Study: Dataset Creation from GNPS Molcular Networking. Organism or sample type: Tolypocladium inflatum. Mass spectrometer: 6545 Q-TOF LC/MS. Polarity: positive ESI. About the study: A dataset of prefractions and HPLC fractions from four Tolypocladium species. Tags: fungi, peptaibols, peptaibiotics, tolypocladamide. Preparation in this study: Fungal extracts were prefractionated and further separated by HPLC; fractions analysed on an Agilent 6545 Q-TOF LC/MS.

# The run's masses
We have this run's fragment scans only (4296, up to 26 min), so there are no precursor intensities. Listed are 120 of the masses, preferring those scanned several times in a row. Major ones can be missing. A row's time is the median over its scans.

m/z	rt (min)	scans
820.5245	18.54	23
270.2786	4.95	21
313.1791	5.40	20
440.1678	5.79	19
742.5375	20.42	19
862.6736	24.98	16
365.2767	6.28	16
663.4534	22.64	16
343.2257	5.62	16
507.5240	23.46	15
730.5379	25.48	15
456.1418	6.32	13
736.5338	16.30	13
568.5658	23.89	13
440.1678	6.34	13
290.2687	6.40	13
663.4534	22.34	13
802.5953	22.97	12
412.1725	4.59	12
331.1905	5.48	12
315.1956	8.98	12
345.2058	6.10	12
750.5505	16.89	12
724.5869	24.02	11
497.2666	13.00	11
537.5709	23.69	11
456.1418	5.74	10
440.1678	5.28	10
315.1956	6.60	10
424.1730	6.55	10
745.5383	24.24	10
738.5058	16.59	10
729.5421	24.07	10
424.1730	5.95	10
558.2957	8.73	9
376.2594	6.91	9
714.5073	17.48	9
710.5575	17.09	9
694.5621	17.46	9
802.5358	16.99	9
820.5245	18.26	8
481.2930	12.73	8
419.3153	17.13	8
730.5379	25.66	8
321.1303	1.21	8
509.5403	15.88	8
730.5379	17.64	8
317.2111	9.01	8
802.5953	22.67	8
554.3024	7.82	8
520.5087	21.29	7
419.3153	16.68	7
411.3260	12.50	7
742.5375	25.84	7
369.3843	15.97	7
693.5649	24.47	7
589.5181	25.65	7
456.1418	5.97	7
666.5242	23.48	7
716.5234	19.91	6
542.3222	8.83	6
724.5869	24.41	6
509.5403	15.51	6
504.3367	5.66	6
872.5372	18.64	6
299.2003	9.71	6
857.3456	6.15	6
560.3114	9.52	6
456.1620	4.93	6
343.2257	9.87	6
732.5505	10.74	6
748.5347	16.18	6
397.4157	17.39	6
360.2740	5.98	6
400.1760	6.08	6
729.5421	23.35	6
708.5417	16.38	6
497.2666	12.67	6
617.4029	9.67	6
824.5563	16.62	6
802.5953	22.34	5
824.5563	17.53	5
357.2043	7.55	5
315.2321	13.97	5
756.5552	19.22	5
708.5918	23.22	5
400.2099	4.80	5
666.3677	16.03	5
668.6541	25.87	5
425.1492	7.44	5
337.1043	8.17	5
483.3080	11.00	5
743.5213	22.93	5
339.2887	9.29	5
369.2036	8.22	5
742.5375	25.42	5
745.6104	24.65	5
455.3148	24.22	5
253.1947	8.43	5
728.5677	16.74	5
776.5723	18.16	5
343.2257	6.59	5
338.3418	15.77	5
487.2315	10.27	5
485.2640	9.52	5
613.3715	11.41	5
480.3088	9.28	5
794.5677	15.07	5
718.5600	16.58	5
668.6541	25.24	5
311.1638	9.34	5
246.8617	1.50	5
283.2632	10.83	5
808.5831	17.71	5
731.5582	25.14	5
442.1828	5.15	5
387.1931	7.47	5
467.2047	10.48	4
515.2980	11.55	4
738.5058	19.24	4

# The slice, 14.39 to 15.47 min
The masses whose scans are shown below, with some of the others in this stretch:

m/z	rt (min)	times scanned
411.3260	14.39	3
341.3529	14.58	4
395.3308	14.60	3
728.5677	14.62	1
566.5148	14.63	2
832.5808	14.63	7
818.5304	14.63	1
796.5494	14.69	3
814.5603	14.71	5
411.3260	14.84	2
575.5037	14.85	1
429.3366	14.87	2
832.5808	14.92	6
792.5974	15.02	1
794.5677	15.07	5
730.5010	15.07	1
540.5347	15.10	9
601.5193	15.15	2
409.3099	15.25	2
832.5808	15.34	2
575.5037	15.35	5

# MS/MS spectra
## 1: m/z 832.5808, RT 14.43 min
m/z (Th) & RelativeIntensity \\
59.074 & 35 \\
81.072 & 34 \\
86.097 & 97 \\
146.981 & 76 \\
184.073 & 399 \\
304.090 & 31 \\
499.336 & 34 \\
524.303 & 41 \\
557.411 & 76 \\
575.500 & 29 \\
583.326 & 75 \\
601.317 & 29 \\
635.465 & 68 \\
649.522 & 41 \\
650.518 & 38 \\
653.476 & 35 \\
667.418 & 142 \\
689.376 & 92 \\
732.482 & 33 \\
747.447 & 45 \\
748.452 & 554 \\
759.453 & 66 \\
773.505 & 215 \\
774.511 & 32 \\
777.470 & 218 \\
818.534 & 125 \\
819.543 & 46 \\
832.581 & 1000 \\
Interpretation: Mass differences fit C3H9N to 773.505. Best ion formula, uncertain: C46H84NNaO8P+. This scan alone may not settle the call.

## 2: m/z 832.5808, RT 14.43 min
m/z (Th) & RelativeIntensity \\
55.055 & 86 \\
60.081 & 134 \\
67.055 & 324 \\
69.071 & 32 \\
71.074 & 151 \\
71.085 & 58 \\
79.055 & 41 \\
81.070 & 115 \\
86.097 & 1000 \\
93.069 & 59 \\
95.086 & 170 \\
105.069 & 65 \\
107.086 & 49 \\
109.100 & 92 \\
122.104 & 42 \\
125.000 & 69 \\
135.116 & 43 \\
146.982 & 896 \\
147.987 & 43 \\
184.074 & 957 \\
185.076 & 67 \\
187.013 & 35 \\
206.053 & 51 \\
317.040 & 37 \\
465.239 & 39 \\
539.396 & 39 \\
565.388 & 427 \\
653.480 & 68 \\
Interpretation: Assigned product ions: 146.982 C2H5NaO4P+, 95.086 C7H11+, 86.097 C5H12N+, 81.070 C6H9+, 67.055 C5H7+, 60.081 C3H10N+. Best ion formula, uncertain: C46H84NNaO8P+. Class: Glycerophospholipids.

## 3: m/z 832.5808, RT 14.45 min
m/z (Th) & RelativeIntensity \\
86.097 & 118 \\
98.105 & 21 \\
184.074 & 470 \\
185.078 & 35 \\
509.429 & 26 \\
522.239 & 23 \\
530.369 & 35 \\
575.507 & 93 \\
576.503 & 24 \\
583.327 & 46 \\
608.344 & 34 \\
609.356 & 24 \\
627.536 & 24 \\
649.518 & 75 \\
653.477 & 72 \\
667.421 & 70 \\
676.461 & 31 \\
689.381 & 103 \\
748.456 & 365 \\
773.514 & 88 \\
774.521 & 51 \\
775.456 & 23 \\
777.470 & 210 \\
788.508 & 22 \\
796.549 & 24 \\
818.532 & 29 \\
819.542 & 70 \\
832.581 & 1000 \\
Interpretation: Best ion formula, uncertain: C46H84NNaO8P+. This scan alone may not settle the call.

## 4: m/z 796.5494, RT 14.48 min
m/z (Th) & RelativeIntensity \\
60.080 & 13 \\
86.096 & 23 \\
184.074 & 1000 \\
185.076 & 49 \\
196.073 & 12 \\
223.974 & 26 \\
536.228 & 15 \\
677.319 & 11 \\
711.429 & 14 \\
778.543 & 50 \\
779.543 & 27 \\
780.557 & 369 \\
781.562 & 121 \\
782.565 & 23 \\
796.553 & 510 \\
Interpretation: Likely formula C44H78NO9P ([M+H]+, ion C44H79NO9P+).

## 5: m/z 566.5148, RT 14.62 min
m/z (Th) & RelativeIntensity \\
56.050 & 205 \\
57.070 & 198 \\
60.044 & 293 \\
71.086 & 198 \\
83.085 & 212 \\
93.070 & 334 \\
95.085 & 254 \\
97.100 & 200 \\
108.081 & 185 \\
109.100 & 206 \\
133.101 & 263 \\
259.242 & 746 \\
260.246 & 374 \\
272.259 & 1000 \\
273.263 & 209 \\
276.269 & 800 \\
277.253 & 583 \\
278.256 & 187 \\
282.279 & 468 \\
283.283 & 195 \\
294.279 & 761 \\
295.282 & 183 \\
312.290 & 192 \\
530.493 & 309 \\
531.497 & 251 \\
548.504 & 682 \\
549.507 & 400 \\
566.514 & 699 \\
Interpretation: Fragments: 276.269 C19H34N+, 272.259 C16H34NO2+. The ion is C35H68NO4+.

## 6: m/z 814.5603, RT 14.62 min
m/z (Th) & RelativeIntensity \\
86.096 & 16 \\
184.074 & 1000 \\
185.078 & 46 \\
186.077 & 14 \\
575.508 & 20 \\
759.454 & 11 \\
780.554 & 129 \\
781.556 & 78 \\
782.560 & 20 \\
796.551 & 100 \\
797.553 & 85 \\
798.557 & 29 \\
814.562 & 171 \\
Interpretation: Assigned ions: 796.551 C44H79NO9P+, 184.074 C5H15NO4P+. Best ion formula, uncertain: C44H81NO10P+.

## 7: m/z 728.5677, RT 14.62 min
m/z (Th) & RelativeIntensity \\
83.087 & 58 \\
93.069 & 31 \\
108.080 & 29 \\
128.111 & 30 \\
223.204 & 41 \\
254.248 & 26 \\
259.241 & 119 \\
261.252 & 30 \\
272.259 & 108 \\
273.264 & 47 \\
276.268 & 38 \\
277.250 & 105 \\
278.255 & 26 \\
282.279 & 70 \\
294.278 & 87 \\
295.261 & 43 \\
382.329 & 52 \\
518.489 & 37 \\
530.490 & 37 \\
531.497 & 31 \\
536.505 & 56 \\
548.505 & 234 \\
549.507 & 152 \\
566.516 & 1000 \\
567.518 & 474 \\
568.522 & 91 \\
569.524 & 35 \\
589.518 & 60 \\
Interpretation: Mass differences fit C6H12O6 to 548.505. Fragment formulas: 566.516 C35H68NO4+, 548.505 C35H66NO3+. Likely formula C41H77NO9 ([M+H]+, ion C41H78NO9+).

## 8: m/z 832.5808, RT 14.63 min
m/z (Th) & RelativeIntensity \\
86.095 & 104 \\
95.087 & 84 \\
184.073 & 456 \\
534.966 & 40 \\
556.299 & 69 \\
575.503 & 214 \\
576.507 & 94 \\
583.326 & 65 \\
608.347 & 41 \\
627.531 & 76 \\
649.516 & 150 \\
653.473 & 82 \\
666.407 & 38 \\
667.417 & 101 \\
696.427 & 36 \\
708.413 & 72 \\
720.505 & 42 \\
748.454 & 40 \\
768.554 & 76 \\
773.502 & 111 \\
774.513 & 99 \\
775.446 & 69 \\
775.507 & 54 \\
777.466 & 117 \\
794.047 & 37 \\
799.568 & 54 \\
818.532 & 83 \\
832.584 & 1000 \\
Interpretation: Best ion formula, uncertain: C46H84NNaO8P+. Another ion of the same compound would help confirm this.

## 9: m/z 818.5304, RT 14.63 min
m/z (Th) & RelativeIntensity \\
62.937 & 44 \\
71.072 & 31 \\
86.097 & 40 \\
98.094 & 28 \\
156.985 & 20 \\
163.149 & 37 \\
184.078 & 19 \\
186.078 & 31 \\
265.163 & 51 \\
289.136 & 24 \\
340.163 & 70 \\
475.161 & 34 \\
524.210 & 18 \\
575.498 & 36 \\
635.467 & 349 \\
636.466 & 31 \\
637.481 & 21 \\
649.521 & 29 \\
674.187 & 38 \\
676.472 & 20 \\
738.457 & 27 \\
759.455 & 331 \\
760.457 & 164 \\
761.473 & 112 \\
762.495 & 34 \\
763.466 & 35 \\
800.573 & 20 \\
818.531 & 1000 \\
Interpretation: Appears at about the same time as scan 4, and the two masses fit one molecule, C44H78NO9P, as [M+H]+ there and [M+Na]+ here. Mass differences fit C3H9N to 759.455. Assigned ions: 761.473 C41H71NaO9P+, 759.455 C41H69NaO9P+, 649.521 C43H69O4+, 86.097 C5H12N+. Likely the lipid PC 36:5;O (C44H78NO9P, [M+Na]+).

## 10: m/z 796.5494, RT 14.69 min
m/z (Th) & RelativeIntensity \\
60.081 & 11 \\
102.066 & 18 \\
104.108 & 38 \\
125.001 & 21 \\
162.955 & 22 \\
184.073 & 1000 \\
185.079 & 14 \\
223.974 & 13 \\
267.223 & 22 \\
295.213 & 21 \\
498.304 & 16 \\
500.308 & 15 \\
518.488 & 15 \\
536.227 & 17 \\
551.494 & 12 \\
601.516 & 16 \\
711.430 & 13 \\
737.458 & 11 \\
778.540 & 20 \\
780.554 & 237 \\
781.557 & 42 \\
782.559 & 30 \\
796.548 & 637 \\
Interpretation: Appears at about the same time as scan 9, and together they fit one molecule, C44H78NO9P, as [M+Na]+ there and [M+H]+ here. The ion is then C44H79NO9P+.

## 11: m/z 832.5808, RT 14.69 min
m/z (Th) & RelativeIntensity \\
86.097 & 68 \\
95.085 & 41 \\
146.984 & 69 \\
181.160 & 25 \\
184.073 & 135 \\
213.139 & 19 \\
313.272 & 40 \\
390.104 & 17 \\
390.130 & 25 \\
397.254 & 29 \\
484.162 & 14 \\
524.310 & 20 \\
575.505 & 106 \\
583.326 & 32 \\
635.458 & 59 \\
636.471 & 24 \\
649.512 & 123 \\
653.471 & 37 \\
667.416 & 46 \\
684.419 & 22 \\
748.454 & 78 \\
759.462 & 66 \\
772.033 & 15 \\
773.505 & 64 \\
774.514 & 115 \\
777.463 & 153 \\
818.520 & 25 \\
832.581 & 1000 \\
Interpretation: Mass differences fit C3H9N to 773.505. The ion is C46H84NNaO8P+. Class: Glycerophospholipids. Another ion of the same compound would help confirm this.

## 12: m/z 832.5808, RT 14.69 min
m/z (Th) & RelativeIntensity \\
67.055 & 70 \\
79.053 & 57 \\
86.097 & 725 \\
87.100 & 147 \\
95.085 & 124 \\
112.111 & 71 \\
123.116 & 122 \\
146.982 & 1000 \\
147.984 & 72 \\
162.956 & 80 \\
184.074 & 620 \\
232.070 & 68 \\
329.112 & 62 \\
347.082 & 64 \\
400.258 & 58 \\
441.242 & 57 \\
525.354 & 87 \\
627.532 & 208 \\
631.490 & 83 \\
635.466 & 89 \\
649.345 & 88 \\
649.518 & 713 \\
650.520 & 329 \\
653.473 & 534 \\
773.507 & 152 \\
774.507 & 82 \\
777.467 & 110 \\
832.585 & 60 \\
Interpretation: Mass differences fit C3H9N to 773.507. Likely the lipid PC 38:4 (C46H84NO8P, [M+Na]+). Another ion of the same compound would help confirm this.

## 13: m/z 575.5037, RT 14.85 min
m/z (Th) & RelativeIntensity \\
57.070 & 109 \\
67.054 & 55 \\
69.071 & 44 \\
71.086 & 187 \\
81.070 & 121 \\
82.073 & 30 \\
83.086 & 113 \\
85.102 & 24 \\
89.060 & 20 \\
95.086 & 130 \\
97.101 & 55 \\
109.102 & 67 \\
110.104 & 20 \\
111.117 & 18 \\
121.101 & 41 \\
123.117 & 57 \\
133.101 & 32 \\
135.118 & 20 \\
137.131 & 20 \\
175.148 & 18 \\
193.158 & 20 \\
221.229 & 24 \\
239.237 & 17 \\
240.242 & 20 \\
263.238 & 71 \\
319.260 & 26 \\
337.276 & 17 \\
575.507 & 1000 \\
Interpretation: Small ions: 123.117 C9H15+, 95.086 C7H11+, 83.086 C6H11+, 81.070 C6H9+, 57.070 C4H9+.

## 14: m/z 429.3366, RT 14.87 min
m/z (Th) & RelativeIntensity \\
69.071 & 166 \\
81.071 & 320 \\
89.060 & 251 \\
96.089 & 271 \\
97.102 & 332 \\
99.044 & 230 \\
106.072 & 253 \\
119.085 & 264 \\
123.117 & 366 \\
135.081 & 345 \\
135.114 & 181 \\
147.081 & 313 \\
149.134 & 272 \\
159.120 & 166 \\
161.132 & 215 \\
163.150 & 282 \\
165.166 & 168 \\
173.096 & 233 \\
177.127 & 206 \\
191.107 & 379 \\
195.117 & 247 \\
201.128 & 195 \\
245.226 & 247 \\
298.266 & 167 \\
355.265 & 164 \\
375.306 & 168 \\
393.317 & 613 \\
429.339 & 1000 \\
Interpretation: Assigned product ions: 191.107 C12H15O2+, 135.081 C9H11O+, 123.117 C9H15+. The ion is C28H45O3+.

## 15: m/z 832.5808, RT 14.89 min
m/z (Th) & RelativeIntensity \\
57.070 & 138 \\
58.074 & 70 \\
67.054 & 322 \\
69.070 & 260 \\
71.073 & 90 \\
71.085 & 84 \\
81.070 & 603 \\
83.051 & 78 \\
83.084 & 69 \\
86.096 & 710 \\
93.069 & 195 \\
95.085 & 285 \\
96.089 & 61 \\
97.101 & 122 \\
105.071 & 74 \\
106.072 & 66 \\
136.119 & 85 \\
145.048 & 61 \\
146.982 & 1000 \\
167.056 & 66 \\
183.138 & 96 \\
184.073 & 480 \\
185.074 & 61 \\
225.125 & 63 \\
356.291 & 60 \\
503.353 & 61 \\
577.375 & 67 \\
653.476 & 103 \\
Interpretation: Fragments: 146.982 C2H5NaO4P+, 86.096 C5H12N+, 81.070 C6H9+, 67.054 C5H7+. Tentatively the lipid PC 38:4 (C46H84NO8P, [M+Na]+).

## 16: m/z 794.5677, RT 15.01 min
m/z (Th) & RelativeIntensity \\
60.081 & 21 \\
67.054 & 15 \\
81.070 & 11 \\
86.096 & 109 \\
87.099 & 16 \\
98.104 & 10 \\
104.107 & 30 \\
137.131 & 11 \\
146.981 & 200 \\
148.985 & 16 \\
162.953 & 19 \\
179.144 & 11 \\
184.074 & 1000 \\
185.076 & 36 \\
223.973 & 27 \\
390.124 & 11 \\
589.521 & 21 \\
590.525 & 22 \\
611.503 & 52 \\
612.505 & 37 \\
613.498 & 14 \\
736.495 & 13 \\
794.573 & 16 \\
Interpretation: Peaks explained: 611.503 C40H67O4+, 184.074 C5H15NO4P+, 86.096 C5H12N+. Best ion formula, uncertain: C45H81NO8P+.

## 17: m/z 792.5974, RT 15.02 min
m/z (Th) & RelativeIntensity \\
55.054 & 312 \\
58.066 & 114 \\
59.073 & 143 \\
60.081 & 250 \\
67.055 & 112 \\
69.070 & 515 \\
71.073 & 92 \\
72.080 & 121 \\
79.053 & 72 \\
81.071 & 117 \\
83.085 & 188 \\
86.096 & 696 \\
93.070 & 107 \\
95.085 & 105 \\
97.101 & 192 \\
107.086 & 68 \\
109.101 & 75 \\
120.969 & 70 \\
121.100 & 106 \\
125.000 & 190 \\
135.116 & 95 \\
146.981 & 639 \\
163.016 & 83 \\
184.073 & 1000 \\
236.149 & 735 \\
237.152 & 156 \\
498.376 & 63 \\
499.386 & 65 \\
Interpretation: Small ions: 86.096 C5H12N+, 69.070 C5H9+, 67.055 C5H7+, 60.081 C3H10N+, 55.054 C4H7+.

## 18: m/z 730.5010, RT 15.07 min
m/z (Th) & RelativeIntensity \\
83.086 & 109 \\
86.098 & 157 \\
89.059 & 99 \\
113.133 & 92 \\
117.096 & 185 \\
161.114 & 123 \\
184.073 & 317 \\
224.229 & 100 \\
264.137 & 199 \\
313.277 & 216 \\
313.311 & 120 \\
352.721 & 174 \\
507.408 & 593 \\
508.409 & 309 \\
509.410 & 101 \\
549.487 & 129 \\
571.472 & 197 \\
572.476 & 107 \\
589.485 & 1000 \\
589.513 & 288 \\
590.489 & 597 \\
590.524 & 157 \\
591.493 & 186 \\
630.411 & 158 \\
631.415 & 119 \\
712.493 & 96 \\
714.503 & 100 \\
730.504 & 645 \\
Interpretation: Fragments: 590.489 C33H69NO5P+, 571.472 C37H63O4+, 264.137 C11H23NO4P+, 184.073 C5H15NO4P+. Best ion formula, uncertain: C39H73NO9P+.

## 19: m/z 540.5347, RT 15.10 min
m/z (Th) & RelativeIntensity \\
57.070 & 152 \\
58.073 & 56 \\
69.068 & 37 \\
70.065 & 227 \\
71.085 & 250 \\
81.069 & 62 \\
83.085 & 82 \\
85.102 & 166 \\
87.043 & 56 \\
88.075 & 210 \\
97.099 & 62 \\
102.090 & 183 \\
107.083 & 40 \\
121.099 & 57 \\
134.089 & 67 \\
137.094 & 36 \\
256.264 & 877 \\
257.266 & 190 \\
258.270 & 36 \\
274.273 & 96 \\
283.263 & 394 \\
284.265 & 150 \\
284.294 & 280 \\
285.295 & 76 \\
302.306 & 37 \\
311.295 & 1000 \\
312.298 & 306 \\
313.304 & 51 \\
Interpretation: Assigned ions: 311.295 C20H39O2+, 283.263 C18H35O2+, 256.264 C16H34NO+. The ion is C34H70NO3+.

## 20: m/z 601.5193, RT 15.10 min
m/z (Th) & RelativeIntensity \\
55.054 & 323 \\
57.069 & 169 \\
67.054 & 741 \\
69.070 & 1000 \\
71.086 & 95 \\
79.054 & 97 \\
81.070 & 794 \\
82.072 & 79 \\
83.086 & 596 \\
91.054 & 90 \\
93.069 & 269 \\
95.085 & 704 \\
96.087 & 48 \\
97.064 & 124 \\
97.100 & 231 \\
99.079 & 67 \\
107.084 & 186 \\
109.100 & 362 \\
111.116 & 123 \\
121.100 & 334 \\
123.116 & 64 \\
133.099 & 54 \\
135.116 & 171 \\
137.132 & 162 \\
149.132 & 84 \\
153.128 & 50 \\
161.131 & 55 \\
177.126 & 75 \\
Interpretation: Assigned product ions: 109.100 C8H13+, 95.085 C7H11+, 83.086 C6H11+, 81.070 C6H9+, 69.070 C5H9+, 67.054 C5H7+. Likely formula C39H70O5 ([M+H-H2O]+, ion C39H69O4+). Class: Glycerolipids.

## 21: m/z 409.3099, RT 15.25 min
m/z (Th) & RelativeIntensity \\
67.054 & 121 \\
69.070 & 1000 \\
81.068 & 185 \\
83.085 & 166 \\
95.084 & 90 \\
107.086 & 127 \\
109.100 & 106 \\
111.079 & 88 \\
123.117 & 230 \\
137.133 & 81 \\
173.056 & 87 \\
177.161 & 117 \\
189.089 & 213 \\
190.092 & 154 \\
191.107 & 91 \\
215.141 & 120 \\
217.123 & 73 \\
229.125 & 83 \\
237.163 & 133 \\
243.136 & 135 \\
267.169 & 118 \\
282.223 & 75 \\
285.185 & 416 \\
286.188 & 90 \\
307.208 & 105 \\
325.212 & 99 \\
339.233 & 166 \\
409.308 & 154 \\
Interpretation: Fragments: 285.185 C19H25O2+, 123.117 C9H15+, 83.085 C6H11+, 69.070 C5H9+. Best ion formula, uncertain: C28H41O2+.

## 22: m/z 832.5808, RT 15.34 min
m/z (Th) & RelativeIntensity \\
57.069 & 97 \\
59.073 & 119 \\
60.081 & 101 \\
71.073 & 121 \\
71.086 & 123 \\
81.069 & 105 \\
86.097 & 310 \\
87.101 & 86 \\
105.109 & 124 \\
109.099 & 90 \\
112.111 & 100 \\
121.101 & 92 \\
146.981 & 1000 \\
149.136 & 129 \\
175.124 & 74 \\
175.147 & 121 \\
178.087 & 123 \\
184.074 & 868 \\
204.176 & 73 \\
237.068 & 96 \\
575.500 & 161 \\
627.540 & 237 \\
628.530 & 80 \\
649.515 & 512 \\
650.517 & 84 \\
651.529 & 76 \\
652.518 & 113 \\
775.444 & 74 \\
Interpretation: Mass differences fit C6H12O6 to 652.518. Tentatively the lipid PC 38:4 (C46H84NO8P, [M+Na]+). Another ion of the same compound would help confirm this.

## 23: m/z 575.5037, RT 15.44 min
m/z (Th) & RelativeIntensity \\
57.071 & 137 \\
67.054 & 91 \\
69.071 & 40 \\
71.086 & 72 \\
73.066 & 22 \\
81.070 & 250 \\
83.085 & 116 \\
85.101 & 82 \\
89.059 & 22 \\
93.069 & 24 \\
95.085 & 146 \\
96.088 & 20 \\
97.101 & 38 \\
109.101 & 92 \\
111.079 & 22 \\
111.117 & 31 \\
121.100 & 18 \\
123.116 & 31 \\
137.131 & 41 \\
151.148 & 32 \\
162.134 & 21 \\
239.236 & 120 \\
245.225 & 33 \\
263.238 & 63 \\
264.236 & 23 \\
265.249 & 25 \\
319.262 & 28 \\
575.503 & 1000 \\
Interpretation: Assigned product ions: 95.085 C7H11+, 81.070 C6H9+, 57.071 C4H9+. The ion is C37H67O4+.

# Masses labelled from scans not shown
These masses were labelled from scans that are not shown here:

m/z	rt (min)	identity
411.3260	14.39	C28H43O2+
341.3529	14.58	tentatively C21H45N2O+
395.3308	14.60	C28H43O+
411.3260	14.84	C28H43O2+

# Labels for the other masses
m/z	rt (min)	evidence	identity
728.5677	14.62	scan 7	probably C41H77NO9 [M+H]+
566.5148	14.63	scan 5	C35H68NO4+
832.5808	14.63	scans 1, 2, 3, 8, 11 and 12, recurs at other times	likely PC 38:4, C46H84NO8P [M+Na]+ (perhaps background, or a peak's tail)
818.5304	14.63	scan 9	likely PC 36:5;O, C44H78NO9P [M+Na]+
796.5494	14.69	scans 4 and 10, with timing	probably [M+H]+ of the molecule that gives 818.5304 (likely PC 36:5;O)
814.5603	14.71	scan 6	tentatively C44H81NO10P+
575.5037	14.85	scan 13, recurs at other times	unlabelled (perhaps background, or a peak's tail)
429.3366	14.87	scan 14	probably C28H45O3+
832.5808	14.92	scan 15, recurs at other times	tentatively PC 38:4, C46H84NO8P [M+Na]+ (perhaps background, or a peak's tail)
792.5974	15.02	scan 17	unlabelled
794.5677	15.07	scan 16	tentatively C45H81NO8P+
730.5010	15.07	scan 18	tentatively C39H73NO9P+
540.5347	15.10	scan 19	C34H70NO3+
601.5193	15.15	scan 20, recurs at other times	probably C39H70O5 [M+H-H2O]+ (perhaps background, or a peak's tail)
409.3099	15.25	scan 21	tentatively C28H41O2+
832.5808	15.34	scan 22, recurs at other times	tentatively PC 38:4, C46H84NO8P [M+Na]+ (perhaps background, or a peak's tail)
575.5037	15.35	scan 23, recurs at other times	C37H67O4+ (perhaps background, or a peak's tail)

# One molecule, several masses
- At 14.63 min, 2 masses probably come from one molecule, likely PC 36:5;O (C44H78NO9P): 818.5304 [M+Na]+ and 796.5494 [M+H]+.